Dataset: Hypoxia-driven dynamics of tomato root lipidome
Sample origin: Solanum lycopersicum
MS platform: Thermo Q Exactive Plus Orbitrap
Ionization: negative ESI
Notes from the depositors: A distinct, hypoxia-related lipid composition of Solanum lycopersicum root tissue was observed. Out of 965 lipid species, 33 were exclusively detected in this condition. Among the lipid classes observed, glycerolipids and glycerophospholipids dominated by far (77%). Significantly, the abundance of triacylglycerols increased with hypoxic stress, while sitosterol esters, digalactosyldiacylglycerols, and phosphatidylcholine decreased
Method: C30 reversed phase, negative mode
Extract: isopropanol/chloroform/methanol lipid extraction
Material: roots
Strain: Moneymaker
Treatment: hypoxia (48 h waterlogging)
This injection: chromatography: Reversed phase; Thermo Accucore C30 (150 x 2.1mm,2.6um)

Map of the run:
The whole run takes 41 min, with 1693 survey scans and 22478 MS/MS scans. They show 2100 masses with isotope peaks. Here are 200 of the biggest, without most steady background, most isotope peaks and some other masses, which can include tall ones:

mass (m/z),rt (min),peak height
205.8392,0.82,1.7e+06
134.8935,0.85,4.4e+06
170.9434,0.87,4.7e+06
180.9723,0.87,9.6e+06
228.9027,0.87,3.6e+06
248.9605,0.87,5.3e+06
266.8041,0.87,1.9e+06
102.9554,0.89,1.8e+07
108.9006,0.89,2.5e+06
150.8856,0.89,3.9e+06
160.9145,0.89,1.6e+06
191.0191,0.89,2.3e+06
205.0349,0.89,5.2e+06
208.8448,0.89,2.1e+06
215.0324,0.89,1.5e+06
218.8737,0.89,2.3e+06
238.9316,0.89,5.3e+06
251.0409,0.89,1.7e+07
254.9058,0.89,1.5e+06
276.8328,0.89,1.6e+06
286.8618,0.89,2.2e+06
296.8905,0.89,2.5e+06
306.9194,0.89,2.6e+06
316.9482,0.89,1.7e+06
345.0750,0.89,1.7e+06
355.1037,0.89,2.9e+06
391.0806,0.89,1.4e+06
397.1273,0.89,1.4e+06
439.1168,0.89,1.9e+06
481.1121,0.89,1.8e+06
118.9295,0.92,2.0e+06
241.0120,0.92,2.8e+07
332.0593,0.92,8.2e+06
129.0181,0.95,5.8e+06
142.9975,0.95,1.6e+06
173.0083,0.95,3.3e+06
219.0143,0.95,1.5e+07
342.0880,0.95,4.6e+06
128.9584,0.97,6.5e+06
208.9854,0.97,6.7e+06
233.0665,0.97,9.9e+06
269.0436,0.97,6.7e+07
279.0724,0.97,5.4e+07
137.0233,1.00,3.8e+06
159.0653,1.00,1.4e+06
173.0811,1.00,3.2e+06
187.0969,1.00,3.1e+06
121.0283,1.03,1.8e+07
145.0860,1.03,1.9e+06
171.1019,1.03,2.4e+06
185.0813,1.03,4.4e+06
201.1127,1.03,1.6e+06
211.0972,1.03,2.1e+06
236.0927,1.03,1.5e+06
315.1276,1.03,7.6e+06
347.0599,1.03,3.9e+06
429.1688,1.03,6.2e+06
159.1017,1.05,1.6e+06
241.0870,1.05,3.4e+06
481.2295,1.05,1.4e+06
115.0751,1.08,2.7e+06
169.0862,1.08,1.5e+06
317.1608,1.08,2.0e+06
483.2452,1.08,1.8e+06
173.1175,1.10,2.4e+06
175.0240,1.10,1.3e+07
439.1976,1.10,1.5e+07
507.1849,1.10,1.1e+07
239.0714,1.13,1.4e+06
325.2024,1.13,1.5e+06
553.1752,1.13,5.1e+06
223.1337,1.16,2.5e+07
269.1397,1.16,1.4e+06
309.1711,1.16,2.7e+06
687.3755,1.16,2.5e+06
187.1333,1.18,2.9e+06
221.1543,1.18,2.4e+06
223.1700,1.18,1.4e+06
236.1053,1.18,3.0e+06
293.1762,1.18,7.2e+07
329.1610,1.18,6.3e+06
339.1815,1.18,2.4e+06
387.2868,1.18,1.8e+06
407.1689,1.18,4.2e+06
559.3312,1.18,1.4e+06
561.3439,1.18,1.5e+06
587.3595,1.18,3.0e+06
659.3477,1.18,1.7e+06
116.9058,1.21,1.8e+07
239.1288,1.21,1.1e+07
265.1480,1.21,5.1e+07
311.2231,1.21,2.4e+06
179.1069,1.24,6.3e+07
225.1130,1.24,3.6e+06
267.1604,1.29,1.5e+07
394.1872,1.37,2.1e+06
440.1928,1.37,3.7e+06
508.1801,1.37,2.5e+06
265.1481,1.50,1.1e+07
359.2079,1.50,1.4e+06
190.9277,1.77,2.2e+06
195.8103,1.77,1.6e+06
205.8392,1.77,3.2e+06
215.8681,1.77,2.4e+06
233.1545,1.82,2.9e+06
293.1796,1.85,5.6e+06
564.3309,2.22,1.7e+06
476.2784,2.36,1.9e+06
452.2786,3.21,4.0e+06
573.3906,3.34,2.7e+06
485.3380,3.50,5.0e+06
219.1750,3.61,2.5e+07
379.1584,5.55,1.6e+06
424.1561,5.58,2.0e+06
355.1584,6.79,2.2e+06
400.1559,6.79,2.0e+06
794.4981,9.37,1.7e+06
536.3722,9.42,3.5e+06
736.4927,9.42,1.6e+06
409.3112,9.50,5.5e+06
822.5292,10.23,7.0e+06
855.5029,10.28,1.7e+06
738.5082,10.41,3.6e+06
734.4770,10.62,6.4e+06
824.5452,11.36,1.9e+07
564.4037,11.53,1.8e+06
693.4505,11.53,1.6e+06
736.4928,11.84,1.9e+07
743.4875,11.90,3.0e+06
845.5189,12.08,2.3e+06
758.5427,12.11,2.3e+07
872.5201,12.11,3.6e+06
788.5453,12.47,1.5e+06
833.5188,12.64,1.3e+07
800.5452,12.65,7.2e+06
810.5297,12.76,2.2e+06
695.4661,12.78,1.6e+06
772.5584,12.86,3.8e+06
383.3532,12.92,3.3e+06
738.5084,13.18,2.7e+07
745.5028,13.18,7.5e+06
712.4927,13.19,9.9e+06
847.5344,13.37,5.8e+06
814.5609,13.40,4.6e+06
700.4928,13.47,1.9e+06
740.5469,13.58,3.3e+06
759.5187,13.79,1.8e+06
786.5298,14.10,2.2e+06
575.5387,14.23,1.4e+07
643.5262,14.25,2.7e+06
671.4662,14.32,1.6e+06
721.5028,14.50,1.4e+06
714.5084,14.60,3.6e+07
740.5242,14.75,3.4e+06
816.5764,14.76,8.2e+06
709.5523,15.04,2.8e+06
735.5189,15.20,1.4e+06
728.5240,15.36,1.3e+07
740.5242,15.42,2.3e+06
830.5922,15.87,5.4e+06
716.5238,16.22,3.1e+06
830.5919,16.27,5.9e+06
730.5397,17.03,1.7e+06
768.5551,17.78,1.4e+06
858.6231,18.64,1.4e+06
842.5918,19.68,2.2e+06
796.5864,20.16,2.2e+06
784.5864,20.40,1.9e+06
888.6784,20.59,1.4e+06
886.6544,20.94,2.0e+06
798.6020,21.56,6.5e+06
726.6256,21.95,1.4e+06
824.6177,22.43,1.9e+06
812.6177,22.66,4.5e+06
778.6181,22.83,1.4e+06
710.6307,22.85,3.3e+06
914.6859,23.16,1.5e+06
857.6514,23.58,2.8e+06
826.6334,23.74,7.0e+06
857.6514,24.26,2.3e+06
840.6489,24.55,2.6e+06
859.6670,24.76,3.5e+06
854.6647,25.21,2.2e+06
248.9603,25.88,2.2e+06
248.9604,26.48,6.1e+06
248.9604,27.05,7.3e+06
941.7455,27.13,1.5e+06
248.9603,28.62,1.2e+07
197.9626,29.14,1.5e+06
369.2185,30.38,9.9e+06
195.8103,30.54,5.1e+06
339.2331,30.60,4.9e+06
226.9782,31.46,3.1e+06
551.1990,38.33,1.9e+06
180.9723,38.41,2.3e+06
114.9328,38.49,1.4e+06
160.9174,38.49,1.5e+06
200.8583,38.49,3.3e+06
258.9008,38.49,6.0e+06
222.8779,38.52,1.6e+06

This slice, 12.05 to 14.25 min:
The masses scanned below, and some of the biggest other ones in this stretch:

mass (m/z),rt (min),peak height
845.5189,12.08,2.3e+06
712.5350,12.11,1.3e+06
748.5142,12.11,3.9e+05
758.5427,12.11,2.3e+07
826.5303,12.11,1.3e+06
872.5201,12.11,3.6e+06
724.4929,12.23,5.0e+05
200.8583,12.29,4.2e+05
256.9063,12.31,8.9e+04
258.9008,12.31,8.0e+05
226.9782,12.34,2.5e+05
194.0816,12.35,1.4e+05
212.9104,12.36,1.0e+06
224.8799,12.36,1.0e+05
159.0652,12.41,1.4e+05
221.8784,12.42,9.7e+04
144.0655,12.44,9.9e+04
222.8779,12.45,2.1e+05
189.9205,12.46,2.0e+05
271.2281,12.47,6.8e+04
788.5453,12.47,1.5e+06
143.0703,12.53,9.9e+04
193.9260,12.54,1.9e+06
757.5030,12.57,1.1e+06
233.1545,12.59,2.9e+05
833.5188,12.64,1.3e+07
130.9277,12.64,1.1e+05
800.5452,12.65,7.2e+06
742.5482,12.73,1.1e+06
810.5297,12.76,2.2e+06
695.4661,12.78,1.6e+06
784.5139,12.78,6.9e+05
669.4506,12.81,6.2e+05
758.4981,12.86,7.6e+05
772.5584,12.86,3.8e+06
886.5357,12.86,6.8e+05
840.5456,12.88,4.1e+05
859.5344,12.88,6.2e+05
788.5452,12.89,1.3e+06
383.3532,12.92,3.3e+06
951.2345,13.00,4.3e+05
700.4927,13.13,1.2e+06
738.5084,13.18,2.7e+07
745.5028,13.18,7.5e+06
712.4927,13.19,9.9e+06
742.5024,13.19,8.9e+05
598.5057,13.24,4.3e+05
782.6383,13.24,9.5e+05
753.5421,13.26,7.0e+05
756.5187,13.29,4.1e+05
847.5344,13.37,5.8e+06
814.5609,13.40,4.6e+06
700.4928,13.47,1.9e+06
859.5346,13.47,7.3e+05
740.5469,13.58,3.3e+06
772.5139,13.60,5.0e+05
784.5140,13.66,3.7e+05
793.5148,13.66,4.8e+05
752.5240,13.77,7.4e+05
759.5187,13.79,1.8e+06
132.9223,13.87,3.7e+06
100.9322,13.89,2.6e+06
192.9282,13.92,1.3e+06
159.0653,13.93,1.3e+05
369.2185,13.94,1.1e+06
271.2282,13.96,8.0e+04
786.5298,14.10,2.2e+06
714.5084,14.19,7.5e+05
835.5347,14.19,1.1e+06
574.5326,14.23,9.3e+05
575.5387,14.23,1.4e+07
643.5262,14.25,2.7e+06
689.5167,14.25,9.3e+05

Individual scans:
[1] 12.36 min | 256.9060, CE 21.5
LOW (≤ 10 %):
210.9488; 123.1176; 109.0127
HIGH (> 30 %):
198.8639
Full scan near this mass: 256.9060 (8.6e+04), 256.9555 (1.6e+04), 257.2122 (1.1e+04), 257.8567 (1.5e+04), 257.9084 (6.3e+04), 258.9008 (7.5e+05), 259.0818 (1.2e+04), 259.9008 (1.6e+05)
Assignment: Reads as inorganic or metal-containing ion. (p = 0.65)

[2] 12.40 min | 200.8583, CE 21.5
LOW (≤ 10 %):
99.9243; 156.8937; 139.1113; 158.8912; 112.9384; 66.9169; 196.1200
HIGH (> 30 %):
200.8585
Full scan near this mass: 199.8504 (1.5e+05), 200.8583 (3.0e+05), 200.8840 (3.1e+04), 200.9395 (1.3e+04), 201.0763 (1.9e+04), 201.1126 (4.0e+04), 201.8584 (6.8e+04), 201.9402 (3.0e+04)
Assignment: Reads as inorganic or metal-containing ion. (p = 0.80)

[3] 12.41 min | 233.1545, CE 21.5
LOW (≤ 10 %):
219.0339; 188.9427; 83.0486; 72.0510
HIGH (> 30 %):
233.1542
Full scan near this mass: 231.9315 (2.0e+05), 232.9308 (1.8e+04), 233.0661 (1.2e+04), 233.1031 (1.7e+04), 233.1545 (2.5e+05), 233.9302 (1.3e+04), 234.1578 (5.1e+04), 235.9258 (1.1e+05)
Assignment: Best ion formula, uncertain: C15H21O2-. This scan alone may not settle the call.

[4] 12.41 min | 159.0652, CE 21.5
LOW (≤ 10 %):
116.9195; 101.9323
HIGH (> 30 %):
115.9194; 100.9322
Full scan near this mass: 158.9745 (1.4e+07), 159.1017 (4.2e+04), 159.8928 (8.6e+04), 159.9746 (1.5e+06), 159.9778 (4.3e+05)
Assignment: Reads as inorganic or metal-containing ion. (p = 0.80) The spectrum may be mixed.

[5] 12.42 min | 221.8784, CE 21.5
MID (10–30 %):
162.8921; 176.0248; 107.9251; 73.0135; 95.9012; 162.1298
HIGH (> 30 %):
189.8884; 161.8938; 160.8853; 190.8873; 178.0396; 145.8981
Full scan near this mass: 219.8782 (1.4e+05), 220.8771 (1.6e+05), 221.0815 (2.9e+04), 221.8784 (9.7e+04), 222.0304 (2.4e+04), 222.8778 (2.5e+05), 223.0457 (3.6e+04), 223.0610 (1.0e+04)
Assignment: Reads as inorganic or metal-containing ion. (p = 0.80)

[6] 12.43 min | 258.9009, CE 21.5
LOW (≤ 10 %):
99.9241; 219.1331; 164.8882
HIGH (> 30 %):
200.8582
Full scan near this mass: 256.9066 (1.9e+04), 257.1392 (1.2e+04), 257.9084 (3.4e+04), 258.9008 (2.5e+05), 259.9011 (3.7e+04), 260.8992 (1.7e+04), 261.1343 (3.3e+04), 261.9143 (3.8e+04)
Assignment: Reads as inorganic or metal-containing ion. This scan alone may not settle the call. (p = 0.78)

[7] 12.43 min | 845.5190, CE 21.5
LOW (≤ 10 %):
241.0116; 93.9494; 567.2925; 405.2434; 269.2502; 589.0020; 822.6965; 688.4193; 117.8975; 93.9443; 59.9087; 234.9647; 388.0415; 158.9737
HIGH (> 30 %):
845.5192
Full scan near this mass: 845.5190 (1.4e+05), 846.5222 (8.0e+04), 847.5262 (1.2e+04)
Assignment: Probably PI 35:3, C44H79O13P, as [M-H]-.

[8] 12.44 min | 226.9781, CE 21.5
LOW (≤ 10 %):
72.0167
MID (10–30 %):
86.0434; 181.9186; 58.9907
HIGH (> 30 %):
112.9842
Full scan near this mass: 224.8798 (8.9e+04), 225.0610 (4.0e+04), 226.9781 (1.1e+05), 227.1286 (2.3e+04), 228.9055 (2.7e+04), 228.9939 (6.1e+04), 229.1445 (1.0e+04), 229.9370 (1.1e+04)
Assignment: Reads as inorganic or metal-containing ion. This scan alone may not settle the call. (p = 0.78)

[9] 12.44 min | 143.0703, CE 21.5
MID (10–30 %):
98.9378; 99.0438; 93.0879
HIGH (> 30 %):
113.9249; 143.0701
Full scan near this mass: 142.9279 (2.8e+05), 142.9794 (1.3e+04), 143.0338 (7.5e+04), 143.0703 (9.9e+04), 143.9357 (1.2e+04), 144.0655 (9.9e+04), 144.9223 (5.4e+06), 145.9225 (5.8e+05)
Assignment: Reads as inorganic or metal-containing ion. This scan alone may not settle the call. (p = 0.78) The spectrum may be mixed.

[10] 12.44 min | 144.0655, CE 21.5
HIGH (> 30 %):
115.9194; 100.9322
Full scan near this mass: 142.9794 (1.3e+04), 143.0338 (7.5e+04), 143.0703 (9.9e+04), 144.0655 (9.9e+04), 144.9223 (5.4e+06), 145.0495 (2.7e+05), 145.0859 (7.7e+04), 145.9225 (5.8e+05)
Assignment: Reads as inorganic or metal-containing ion. (p = 0.80)

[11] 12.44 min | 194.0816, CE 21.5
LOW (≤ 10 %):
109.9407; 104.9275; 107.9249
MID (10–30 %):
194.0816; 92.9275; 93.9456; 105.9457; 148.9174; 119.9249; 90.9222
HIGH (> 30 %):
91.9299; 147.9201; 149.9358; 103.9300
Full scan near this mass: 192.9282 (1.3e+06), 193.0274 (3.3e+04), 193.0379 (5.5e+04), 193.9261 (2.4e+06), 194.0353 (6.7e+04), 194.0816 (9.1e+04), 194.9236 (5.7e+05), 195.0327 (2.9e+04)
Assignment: Reads as inorganic or metal-containing ion. (p = 0.80) The spectrum may be mixed.

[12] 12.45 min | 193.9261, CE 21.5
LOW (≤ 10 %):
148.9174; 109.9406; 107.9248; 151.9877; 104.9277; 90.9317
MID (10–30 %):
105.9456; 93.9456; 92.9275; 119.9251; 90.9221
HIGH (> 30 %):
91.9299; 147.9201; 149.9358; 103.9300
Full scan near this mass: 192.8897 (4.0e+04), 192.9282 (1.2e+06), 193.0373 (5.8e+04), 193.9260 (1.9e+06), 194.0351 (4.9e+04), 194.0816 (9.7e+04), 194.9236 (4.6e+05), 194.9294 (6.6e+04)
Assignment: Reads as inorganic or metal-containing ion. (p = 0.80)

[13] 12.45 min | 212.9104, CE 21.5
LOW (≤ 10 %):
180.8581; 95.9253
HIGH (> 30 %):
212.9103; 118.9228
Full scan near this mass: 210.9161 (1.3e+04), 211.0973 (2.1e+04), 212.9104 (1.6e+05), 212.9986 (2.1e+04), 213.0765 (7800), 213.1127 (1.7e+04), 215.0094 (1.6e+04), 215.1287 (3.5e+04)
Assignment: Reads as inorganic or metal-containing ion. This scan alone may not settle the call. (p = 0.78)

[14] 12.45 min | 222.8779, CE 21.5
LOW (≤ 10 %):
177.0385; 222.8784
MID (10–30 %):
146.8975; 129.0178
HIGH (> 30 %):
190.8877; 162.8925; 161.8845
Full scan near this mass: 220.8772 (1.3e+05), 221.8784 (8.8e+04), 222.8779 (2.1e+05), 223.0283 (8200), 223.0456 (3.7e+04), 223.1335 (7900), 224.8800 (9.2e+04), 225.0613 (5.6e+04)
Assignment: Reads as inorganic or metal-containing ion. (p = 0.80)

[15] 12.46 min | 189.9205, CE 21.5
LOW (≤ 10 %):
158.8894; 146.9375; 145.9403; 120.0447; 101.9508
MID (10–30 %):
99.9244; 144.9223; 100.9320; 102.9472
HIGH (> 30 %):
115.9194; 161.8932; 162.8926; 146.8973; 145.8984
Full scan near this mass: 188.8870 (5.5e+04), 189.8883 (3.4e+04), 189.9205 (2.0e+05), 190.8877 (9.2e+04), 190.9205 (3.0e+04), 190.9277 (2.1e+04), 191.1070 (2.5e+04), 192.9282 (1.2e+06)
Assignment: Reads as inorganic or metal-containing ion. (p = 0.80)

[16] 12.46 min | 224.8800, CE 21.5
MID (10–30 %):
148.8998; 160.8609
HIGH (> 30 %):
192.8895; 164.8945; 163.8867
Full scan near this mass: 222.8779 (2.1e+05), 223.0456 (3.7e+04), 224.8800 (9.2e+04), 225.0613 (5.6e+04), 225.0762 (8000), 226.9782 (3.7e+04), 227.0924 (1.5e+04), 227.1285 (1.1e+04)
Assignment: Reads as inorganic or metal-containing ion. (p = 0.80)

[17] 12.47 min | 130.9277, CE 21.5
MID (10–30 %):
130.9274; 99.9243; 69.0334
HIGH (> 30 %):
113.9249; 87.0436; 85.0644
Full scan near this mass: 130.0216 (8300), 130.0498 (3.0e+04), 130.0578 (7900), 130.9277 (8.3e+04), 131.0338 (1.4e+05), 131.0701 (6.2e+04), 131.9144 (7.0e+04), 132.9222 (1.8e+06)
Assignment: Reads as inorganic or metal-containing ion. This scan alone may not settle the call. (p = 0.78) The spectrum may be mixed.

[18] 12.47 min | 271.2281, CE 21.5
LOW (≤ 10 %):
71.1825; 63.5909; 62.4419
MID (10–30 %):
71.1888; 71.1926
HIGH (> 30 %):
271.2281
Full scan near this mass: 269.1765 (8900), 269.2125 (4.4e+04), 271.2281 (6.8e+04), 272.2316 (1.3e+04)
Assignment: Best ion formula, uncertain: C16H31O3-. This scan alone may not settle the call.

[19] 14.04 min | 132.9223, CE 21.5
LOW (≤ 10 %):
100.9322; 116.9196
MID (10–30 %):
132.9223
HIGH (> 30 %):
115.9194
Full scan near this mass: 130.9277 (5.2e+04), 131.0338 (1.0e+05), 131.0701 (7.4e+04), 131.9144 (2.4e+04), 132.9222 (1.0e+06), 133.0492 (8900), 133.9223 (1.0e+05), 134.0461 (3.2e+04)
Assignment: Reads as inorganic or metal-containing ion. This scan alone may not settle the call. (p = 0.78)

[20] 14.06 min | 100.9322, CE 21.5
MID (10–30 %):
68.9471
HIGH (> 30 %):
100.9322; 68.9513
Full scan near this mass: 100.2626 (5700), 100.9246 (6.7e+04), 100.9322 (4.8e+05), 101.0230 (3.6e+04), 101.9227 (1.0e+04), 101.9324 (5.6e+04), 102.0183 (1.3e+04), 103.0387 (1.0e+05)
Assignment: Reads as inorganic or metal-containing ion. (p = 0.80)

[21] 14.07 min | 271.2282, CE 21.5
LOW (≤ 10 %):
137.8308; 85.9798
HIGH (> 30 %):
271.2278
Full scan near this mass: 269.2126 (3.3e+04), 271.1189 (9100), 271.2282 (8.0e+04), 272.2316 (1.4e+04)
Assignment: Best ion formula, uncertain: C16H31O3-. This scan alone may not settle the call.

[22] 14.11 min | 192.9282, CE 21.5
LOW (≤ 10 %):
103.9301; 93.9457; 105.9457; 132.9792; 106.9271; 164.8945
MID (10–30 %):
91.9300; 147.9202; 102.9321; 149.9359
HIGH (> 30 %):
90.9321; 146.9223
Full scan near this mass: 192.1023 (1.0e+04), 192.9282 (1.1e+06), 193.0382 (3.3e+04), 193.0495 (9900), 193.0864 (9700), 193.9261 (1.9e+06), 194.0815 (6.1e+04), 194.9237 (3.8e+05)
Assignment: Reads as inorganic or metal-containing ion. (p = 0.80)

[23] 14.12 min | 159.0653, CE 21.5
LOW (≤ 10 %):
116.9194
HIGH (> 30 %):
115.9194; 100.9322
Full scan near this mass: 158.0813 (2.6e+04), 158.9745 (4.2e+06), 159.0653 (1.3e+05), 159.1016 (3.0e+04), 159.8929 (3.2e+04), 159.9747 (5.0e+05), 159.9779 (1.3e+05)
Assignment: Reads as inorganic or metal-containing ion. (p = 0.80) The spectrum may be mixed.

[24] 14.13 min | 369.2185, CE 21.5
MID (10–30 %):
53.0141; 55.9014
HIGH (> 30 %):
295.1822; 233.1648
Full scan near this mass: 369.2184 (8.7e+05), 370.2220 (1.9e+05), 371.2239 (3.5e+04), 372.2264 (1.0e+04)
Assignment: Best ion formula, uncertain: C22H29N2O3-. This scan alone may not settle the call. (p = 0.82).
Peak formulas, by exact mass:
- 295.1822 = C19H23N2O- loss of C3H6O2
- 53.0141 = C2HN2-

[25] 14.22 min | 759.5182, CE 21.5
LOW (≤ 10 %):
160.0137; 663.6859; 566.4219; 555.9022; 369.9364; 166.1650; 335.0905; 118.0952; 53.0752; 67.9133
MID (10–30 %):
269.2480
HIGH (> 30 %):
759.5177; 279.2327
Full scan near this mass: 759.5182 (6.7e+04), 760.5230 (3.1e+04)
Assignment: Ion C41H76O10P-, likely [M-H]- of C41H77O10P; structure open. (p = 0.91). Likely class: Glycerophospholipids.
Peak formulas, by exact mass:
- 759.5177 = C41H76O10P- (precursor)
- 335.0905 = C13H20O8P-
- 279.2327 = C18H31O2-
- 269.2480 = C17H33O2-

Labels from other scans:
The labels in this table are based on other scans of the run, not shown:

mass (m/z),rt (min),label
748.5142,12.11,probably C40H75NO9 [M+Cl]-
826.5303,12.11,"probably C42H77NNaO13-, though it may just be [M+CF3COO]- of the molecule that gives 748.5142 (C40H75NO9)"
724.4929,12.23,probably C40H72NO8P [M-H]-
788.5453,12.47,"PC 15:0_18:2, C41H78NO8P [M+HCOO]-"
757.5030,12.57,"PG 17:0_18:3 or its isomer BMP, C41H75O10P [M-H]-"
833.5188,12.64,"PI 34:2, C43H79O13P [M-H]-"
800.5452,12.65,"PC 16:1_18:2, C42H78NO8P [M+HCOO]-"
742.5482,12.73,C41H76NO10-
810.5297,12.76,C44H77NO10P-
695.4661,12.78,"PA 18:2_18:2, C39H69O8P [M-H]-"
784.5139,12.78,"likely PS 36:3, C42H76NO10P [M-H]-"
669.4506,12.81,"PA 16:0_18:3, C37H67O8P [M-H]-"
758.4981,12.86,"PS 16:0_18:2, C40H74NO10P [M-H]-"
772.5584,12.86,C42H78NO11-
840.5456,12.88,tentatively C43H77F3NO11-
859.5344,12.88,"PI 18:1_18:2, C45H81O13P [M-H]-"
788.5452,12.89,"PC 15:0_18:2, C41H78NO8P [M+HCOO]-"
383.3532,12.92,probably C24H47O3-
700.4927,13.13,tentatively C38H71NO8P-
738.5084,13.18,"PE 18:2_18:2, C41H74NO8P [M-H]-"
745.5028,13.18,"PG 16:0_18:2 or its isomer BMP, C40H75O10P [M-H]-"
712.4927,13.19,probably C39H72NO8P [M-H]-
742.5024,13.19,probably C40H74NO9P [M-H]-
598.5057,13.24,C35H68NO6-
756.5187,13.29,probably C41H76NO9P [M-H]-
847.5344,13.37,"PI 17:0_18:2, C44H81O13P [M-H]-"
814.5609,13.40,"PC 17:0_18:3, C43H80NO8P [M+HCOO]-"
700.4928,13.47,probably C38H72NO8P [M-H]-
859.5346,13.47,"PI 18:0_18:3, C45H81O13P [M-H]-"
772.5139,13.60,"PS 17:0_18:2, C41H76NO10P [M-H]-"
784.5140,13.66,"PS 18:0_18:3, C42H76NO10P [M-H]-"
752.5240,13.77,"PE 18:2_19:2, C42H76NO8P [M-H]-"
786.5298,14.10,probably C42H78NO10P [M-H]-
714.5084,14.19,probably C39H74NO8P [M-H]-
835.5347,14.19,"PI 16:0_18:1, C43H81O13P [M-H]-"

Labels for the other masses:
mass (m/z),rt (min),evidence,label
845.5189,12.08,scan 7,"likely PI 35:3, C44H79O13P [M-H]-"
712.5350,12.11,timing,probably [M-H]- of the molecule that gives 748.5142 (C40H75NO9)
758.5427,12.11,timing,probably [M+HCOO]- of the molecule that gives 748.5142 (C40H75NO9)
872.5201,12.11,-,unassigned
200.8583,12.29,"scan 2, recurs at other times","probably an inorganic or metal-containing ion (perhaps background, or a peak's tail)"
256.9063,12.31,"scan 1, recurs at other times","probably an inorganic or metal-containing ion (perhaps background, or a peak's tail)"
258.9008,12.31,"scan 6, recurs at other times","probably an inorganic or metal-containing ion (perhaps background, or a peak's tail)"
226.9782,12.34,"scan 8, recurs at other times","probably an inorganic or metal-containing ion (perhaps background, or a peak's tail)"
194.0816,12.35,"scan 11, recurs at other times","probably an inorganic or metal-containing ion (perhaps background, or a peak's tail)"
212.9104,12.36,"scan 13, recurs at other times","probably an inorganic or metal-containing ion (perhaps background, or a peak's tail)"
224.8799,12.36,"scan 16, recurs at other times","probably an inorganic or metal-containing ion (perhaps background, or a peak's tail)"
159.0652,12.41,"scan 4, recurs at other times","probably an inorganic or metal-containing ion (perhaps background, or a peak's tail)"
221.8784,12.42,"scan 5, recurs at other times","probably an inorganic or metal-containing ion (perhaps background, or a peak's tail)"
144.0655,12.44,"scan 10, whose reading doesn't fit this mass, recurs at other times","unassigned (perhaps background, or a peak's tail)"
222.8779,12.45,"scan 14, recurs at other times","probably an inorganic or metal-containing ion (perhaps background, or a peak's tail)"
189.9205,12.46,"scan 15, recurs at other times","probably an inorganic or metal-containing ion (perhaps background, or a peak's tail)"
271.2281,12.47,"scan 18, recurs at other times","tentatively C16H31O3- (perhaps background, or a peak's tail)"
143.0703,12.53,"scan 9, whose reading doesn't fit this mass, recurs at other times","unassigned (perhaps background, or a peak's tail)"
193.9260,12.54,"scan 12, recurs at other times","probably an inorganic or metal-containing ion (perhaps background, or a peak's tail)"
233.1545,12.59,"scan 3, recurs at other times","tentatively C15H21O2- (perhaps background, or a peak's tail)"
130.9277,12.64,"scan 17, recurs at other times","probably an inorganic or metal-containing ion (perhaps background, or a peak's tail)"
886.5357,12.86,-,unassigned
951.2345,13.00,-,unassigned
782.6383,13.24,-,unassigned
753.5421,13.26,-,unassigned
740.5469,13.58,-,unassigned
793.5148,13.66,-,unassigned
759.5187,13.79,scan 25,probably C41H77O10P [M-H]-
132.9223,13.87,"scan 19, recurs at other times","probably an inorganic or metal-containing ion (perhaps background, or a peak's tail)"
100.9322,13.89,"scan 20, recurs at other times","probably an inorganic or metal-containing ion (perhaps background, or a peak's tail)"
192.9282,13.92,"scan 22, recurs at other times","probably an inorganic or metal-containing ion (perhaps background, or a peak's tail)"
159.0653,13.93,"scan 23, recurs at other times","probably an inorganic or metal-containing ion (perhaps background, or a peak's tail)"
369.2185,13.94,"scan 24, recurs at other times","tentatively C22H29N2O3- (perhaps background, or a peak's tail)"
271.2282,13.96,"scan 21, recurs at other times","tentatively C16H31O3- (perhaps background, or a peak's tail)"
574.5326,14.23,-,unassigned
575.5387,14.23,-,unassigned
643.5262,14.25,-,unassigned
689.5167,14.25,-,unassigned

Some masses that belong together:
- At 12.11 min, 3 masses probably come from one molecule, C40H75NO9: 748.5142 [M+Cl]-, 712.5350 [M-H]- and 758.5427 [M+HCOO]-.